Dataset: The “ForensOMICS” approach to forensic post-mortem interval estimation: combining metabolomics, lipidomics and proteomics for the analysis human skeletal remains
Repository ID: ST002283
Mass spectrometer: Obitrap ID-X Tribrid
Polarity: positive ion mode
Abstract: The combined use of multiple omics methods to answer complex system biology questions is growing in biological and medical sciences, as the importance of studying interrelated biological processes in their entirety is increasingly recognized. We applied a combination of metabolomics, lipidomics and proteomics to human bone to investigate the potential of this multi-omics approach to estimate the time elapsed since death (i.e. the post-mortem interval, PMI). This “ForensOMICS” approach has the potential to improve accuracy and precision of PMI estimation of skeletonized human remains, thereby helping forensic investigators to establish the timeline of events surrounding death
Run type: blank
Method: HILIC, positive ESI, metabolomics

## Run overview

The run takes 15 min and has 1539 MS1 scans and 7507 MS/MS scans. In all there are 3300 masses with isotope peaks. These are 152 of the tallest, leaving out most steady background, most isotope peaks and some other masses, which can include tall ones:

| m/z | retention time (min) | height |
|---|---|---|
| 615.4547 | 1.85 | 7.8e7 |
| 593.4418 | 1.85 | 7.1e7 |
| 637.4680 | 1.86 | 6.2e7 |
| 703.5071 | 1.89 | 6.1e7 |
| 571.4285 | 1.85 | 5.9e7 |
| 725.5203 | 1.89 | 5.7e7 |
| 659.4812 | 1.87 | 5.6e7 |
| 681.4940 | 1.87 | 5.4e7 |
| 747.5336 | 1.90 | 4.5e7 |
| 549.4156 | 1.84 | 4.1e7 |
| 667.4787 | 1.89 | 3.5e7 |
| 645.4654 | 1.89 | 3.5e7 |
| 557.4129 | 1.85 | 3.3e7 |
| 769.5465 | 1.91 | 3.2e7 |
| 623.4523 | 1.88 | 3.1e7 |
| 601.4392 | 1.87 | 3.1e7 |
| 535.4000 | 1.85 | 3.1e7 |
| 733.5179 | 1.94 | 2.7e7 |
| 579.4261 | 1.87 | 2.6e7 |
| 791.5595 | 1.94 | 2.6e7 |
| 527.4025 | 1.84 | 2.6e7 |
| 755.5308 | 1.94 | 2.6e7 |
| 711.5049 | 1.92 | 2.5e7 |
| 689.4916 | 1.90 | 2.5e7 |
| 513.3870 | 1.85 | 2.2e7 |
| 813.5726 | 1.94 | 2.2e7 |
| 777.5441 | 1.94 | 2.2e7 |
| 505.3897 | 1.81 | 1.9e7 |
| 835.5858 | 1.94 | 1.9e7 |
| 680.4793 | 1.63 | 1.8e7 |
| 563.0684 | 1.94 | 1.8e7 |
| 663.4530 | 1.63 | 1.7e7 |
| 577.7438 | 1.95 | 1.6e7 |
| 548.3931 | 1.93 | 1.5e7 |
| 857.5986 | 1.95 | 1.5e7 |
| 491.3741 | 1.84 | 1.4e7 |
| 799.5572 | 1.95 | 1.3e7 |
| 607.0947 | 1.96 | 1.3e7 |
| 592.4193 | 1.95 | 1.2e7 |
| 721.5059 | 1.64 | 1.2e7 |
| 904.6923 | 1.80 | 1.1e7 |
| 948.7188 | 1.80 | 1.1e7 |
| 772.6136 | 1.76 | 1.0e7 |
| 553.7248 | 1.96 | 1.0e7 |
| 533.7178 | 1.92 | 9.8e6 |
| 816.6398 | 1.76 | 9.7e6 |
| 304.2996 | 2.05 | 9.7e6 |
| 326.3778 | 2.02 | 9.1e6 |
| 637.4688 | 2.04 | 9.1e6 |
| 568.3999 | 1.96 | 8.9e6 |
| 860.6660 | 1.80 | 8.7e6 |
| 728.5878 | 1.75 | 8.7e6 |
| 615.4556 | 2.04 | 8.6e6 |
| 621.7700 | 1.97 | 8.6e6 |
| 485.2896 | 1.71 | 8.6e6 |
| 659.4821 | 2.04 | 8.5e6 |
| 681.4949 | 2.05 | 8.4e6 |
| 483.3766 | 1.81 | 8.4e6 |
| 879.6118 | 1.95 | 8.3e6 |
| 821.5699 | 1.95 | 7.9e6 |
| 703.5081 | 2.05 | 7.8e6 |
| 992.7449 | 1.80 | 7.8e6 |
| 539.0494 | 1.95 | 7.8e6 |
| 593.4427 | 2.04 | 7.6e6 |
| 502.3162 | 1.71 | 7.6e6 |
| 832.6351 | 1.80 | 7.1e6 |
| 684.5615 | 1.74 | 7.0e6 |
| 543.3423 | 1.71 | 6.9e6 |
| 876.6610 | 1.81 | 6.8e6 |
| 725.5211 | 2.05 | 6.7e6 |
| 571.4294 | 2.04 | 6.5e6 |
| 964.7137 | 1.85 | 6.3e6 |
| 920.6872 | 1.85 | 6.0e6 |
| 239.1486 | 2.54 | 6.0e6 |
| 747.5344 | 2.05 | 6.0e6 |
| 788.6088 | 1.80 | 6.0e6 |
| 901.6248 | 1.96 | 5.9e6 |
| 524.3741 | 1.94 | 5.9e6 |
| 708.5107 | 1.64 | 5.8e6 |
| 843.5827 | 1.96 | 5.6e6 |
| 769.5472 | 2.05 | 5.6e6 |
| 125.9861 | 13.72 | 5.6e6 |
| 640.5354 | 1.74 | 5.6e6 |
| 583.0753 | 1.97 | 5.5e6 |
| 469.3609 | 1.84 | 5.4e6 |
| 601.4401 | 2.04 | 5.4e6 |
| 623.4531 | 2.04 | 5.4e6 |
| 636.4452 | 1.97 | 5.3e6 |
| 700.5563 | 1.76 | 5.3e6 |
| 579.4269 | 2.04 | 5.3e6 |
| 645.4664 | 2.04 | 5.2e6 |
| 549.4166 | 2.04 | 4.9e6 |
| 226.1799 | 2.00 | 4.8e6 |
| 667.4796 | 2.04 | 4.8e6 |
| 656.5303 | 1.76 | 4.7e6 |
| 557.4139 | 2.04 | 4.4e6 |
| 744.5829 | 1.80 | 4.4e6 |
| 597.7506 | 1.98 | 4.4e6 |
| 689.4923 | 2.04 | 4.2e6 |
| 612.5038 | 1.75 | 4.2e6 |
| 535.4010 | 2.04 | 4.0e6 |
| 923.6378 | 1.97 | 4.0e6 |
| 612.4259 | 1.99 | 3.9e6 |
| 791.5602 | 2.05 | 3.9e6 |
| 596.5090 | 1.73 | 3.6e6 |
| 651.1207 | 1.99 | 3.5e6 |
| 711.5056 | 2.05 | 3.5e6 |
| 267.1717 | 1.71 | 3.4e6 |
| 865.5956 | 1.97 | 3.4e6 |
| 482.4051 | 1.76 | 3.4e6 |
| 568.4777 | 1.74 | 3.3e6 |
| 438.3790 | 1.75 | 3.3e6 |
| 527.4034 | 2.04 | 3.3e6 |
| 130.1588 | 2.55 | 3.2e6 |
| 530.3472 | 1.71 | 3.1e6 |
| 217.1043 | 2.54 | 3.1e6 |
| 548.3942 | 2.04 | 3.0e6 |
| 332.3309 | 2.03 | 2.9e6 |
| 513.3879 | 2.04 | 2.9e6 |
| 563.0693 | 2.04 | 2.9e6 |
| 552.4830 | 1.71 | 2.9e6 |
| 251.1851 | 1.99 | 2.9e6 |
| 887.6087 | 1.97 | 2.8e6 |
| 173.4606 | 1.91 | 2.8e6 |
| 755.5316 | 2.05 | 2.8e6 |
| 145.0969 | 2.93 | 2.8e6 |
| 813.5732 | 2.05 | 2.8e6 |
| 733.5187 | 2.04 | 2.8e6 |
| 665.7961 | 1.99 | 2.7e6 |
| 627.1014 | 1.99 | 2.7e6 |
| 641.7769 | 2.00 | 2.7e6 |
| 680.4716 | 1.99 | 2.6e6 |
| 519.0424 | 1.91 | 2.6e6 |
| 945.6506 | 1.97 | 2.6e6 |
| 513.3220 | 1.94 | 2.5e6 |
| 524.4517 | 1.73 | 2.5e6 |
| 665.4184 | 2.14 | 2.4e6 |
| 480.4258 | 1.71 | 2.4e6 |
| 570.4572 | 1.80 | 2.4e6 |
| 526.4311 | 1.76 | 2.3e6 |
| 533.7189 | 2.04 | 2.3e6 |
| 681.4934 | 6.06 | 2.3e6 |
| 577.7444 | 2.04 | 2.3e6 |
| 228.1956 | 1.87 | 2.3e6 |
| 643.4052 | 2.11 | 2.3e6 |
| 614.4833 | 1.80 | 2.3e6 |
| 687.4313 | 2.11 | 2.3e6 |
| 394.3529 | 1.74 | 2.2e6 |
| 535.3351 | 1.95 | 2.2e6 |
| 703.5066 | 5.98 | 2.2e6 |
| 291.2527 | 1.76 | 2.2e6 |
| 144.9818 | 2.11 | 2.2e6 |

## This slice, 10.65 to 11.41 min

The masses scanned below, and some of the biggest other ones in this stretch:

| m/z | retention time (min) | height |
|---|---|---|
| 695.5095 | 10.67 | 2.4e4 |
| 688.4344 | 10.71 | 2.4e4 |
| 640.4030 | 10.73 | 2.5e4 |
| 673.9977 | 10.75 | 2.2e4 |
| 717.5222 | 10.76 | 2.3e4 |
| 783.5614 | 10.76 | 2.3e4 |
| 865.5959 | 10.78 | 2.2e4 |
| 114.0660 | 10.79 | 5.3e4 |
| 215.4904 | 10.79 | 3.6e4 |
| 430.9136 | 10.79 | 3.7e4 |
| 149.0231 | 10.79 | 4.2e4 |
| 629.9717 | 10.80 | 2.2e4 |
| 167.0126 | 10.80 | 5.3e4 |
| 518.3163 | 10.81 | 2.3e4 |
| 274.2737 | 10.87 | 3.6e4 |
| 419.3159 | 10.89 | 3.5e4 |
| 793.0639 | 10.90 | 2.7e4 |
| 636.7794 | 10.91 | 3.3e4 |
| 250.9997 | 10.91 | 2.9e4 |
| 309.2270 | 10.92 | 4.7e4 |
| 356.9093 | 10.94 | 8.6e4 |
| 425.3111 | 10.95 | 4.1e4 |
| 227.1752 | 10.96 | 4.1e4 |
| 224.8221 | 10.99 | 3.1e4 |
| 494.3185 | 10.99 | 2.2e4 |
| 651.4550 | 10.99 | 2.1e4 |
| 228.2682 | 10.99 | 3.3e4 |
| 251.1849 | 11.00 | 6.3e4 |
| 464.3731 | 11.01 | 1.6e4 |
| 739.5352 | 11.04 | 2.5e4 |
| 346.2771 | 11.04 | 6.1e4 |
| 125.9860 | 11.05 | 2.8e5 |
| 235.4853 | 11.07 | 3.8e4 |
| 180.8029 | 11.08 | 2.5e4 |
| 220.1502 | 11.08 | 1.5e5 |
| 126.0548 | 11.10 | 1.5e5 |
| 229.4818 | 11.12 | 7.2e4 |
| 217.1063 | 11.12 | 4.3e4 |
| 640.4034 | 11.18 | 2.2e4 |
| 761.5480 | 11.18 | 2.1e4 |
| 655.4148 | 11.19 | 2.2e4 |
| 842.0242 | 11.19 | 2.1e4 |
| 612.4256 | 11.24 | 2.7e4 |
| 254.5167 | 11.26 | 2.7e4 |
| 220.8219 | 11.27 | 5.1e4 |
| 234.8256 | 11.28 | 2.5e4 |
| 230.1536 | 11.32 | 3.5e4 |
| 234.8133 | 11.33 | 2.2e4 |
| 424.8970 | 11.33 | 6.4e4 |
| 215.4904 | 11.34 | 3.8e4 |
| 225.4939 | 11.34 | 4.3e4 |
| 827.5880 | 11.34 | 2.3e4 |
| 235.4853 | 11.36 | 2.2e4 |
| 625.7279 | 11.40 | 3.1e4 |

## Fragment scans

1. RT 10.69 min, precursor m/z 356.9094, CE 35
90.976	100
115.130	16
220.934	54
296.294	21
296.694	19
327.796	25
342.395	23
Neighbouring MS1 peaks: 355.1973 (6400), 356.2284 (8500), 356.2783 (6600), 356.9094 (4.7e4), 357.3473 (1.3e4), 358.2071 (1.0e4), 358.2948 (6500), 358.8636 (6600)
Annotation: Likely inorganic or metal-containing ion.

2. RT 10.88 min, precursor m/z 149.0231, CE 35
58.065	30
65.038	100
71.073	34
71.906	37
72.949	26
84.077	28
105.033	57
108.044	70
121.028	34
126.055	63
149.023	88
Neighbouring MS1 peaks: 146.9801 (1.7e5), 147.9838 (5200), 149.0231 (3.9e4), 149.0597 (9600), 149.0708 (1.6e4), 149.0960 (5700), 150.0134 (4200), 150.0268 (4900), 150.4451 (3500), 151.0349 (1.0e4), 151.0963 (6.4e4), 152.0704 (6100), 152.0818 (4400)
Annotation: Neutral losses: CO to 121.028, CO2 to 105.033. Assigned product ions: 121.028 C7H5O2+, 105.033 C7H5O+, 65.038 C5H5+. The ion is C8H5O3+.

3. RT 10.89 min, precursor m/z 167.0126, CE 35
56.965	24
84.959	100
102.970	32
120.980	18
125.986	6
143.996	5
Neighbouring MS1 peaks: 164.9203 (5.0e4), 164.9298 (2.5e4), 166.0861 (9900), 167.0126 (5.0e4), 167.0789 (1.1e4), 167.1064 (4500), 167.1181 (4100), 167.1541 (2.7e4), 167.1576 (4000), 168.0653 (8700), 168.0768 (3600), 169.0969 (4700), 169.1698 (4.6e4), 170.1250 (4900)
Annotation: Likely inorganic or metal-containing ion. The spectrum may be mixed.

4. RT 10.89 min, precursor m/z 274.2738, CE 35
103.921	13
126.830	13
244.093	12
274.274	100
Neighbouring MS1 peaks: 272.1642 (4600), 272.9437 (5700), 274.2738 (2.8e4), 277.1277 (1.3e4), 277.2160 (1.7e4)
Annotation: Tentative composition C16H36NO2+. A better scan would help confirm this.

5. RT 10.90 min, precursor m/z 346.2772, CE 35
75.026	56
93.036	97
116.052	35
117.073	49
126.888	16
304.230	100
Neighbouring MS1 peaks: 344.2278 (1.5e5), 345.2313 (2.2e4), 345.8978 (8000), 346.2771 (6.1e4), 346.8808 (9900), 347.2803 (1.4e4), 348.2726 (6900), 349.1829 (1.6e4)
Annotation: Neutral losses: C3H6 to 304.230. Ranked ion formulas (unconfirmed): C19H40NO2S+ 0.57. If right, neutral C19H39NO2S, [M+H]+. Under C19H40NO2S+: peaks explained: 304.230 C16H34NO2S+, 117.073 C6H13S+, 93.036 C3H9OS+, 75.026 C3H7S+.

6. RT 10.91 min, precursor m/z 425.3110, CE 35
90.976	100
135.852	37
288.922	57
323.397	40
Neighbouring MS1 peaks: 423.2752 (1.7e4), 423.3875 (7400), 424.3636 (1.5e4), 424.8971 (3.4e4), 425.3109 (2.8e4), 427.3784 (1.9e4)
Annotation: Tentative composition C16H38N10NaO2+. This ion alone may not settle the call. Some main peaks are unassigned, so the spectrum may be mixed. The spectrum may be mixed.

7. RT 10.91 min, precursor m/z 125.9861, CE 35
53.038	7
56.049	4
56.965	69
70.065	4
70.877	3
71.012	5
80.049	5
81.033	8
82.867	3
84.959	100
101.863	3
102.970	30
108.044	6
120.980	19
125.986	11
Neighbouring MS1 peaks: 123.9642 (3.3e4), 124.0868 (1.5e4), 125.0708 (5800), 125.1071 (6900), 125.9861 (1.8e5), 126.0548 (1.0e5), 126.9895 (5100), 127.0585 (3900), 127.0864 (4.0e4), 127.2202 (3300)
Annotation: Reads as calcium adduct ion (CaC3H4NO2+).

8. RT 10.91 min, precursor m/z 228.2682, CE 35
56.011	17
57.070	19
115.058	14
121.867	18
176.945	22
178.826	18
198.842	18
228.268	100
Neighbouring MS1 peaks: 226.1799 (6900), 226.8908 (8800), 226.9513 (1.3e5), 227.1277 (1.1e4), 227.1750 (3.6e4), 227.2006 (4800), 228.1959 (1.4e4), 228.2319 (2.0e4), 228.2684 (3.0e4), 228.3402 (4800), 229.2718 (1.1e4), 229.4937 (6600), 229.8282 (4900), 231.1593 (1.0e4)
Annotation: Tentative composition C15H34N+. A better scan would help confirm this. The spectrum may be mixed.

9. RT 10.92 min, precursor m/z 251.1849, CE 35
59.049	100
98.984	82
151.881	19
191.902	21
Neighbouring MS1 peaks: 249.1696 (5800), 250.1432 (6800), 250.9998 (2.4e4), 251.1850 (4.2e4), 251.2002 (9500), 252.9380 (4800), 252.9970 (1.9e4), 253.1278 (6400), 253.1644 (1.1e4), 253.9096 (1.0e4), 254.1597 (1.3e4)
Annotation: The ion is C12H27O5+. A better scan would help confirm this. Some main peaks are unassigned, so the spectrum may be mixed.

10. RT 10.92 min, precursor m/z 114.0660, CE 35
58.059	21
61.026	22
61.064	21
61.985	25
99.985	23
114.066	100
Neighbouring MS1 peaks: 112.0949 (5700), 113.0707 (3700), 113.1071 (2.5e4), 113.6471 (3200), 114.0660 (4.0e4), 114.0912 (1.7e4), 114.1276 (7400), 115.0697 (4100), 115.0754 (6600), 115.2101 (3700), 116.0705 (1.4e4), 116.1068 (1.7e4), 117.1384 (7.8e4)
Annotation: Tentative composition C4H8N3O+. Possibly formed in the source.

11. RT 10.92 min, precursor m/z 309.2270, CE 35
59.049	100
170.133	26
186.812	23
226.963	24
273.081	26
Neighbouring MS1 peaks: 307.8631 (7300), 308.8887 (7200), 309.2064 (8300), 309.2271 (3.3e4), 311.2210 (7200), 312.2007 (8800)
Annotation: The ion is C15H33O6+. A better scan would help confirm this.
Structure candidates for C15H32O6 [M+H]+, most likely first: PPG (5), CC(O)COC(C)COC(C)COC(C)COC(C)CO (0.42); CC(O)COCC(C)OC(C)COCC(C)OC(C)CO (0.03); CC(O)COC(C)COCC(C)OCC(C)OCC(C)O (0.03); not listed (0.52)

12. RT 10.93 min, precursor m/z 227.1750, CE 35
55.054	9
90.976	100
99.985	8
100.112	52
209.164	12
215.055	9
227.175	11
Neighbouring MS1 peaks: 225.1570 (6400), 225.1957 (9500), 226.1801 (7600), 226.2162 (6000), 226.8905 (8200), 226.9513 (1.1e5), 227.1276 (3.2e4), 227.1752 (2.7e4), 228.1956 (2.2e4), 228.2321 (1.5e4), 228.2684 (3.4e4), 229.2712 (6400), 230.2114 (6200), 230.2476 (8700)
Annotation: No confident match or formula. The spectrum may be mixed.

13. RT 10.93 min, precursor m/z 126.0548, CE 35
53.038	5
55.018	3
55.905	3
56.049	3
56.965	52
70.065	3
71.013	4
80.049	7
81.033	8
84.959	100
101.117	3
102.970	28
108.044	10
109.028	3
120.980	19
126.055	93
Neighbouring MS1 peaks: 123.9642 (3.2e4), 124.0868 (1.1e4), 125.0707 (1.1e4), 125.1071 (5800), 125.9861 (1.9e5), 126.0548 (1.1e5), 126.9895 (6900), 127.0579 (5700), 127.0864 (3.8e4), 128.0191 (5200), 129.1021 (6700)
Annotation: Fragment formulas: 108.044 C6H6NO+, 81.033 C5H5O+, 80.049 C5H6N+, 71.013 C3H3O2+, 53.038 C4H5+. C6H8NO2+; most likely C6H7NO2 as [M+H]+. No structure assigned. Some main peaks are unassigned, so the spectrum may be mixed. The spectrum may be mixed.

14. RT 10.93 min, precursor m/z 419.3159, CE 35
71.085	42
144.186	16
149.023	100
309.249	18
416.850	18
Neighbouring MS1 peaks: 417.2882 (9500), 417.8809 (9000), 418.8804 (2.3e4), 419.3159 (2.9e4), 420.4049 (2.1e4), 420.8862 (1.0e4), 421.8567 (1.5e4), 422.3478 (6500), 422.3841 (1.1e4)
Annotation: Assigned product ions: 149.023 C8H5O3+, 71.085 C5H11+. Tentative composition C26H43O4+. Class: Benzene and substituted derivatives.
Structure candidates for C26H42O4 [M+H]+, most likely first: Diisononyl phthalate, CC(C)CCCCCCOC(=O)c1ccccc1C(=O)OCCCCCCC(C)C (0.26); Dinonyl phthalate, CCCCCCCCCOC(=O)c1ccccc1C(=O)OCCCCCCCCC (0.05); Octyl decyl phthalate, CCCCCCCCCCOC(=O)c1ccccc1C(=O)OCCCCCCCC (0.04); not listed (0.65)

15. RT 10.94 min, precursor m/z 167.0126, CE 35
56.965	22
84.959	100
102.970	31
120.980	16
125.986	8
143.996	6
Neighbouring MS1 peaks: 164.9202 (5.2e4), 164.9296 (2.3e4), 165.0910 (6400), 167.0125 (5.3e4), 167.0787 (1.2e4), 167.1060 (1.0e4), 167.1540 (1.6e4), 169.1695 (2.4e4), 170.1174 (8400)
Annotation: Likely inorganic or metal-containing ion.

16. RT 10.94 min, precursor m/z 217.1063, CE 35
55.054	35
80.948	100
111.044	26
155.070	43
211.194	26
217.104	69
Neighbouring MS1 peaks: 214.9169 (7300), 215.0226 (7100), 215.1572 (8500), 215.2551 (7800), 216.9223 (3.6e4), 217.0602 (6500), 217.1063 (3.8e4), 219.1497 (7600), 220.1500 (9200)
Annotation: Neutral losses: C6H10O5 to 55.054. Tentative composition C10H17O5+. A better scan would help confirm this. The spectrum may be mixed.

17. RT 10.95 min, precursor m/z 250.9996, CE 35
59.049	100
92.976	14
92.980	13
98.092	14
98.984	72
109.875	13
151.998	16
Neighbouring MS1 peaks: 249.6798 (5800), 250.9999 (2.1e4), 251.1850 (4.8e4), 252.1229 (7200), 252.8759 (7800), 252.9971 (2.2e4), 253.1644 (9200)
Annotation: Ranked ion formulas (unconfirmed): C7H8KN4O2S+ 0.08. The spectrum may be mixed.

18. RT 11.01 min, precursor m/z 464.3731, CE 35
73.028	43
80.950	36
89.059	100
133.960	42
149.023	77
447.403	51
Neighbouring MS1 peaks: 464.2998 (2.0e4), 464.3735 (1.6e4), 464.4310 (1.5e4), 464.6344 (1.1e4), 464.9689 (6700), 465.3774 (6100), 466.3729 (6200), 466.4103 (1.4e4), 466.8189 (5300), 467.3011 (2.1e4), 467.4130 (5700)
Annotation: Assigned product ions: 149.023 C8H5O3+, 73.028 C3H5O2+. Tentative composition C28H50NO4+. The spectrum may be mixed.

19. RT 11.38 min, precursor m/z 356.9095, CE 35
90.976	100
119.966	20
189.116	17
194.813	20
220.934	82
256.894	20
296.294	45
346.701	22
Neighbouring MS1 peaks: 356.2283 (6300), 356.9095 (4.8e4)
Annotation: Likely inorganic or metal-containing ion.

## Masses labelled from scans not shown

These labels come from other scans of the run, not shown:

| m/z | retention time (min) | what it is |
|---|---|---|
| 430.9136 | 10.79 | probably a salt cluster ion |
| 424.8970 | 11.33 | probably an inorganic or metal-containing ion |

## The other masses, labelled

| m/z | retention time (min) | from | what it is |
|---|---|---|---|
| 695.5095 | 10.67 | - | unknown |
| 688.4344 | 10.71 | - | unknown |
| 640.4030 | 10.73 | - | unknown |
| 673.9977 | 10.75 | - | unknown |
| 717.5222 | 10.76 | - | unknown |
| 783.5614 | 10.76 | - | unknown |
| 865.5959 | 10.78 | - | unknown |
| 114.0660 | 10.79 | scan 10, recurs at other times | tentatively C4H8N3O+ (perhaps background, or a peak's tail) |
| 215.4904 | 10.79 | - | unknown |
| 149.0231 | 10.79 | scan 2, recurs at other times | probably C8H5O3+ (perhaps background, or a peak's tail) |
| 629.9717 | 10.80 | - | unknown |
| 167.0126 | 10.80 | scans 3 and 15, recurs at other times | probably an inorganic or metal-containing ion (perhaps background, or a peak's tail) |
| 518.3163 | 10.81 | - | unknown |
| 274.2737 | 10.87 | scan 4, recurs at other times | tentatively C16H36NO2+ (perhaps background, or a peak's tail) |
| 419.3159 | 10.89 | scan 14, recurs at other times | tentatively C26H43O4+ (perhaps background, or a peak's tail) |
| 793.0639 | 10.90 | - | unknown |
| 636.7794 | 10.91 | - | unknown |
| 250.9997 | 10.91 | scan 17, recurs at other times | unknown (perhaps background, or a peak's tail) |
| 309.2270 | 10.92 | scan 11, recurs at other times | probably C15H33O6+ (perhaps background, or a peak's tail) |
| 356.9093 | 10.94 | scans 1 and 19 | probably an inorganic or metal-containing ion |
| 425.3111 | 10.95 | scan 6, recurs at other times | tentatively C16H38N10NaO2+ (the spectrum may be mixed) (perhaps background, or a peak's tail) |
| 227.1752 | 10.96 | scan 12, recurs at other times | unknown (perhaps background, or a peak's tail) |
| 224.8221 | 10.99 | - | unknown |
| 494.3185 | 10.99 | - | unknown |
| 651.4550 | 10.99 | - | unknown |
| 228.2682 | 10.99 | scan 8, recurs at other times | tentatively C15H34N+ (the spectrum may be mixed) (perhaps background, or a peak's tail) |
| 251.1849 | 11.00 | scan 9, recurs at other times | probably C12H27O5+ (the spectrum may be mixed) (perhaps background, or a peak's tail) |
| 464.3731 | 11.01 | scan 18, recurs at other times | tentatively C28H50NO4+ (the spectrum may be mixed) (perhaps background, or a peak's tail) |
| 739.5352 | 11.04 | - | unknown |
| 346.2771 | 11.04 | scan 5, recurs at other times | unknown (perhaps background, or a peak's tail) |
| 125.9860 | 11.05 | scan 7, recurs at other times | probably a calcium adduct ion (perhaps background, or a peak's tail) |
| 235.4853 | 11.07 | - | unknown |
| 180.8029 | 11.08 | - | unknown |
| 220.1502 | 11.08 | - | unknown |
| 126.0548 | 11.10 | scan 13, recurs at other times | probably C6H7NO2 [M+H]+ (the spectrum may be mixed) (perhaps background, or a peak's tail) |
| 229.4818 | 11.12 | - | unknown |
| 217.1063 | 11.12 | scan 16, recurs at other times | tentatively C10H17O5+ (the spectrum may be mixed) (perhaps background, or a peak's tail) |
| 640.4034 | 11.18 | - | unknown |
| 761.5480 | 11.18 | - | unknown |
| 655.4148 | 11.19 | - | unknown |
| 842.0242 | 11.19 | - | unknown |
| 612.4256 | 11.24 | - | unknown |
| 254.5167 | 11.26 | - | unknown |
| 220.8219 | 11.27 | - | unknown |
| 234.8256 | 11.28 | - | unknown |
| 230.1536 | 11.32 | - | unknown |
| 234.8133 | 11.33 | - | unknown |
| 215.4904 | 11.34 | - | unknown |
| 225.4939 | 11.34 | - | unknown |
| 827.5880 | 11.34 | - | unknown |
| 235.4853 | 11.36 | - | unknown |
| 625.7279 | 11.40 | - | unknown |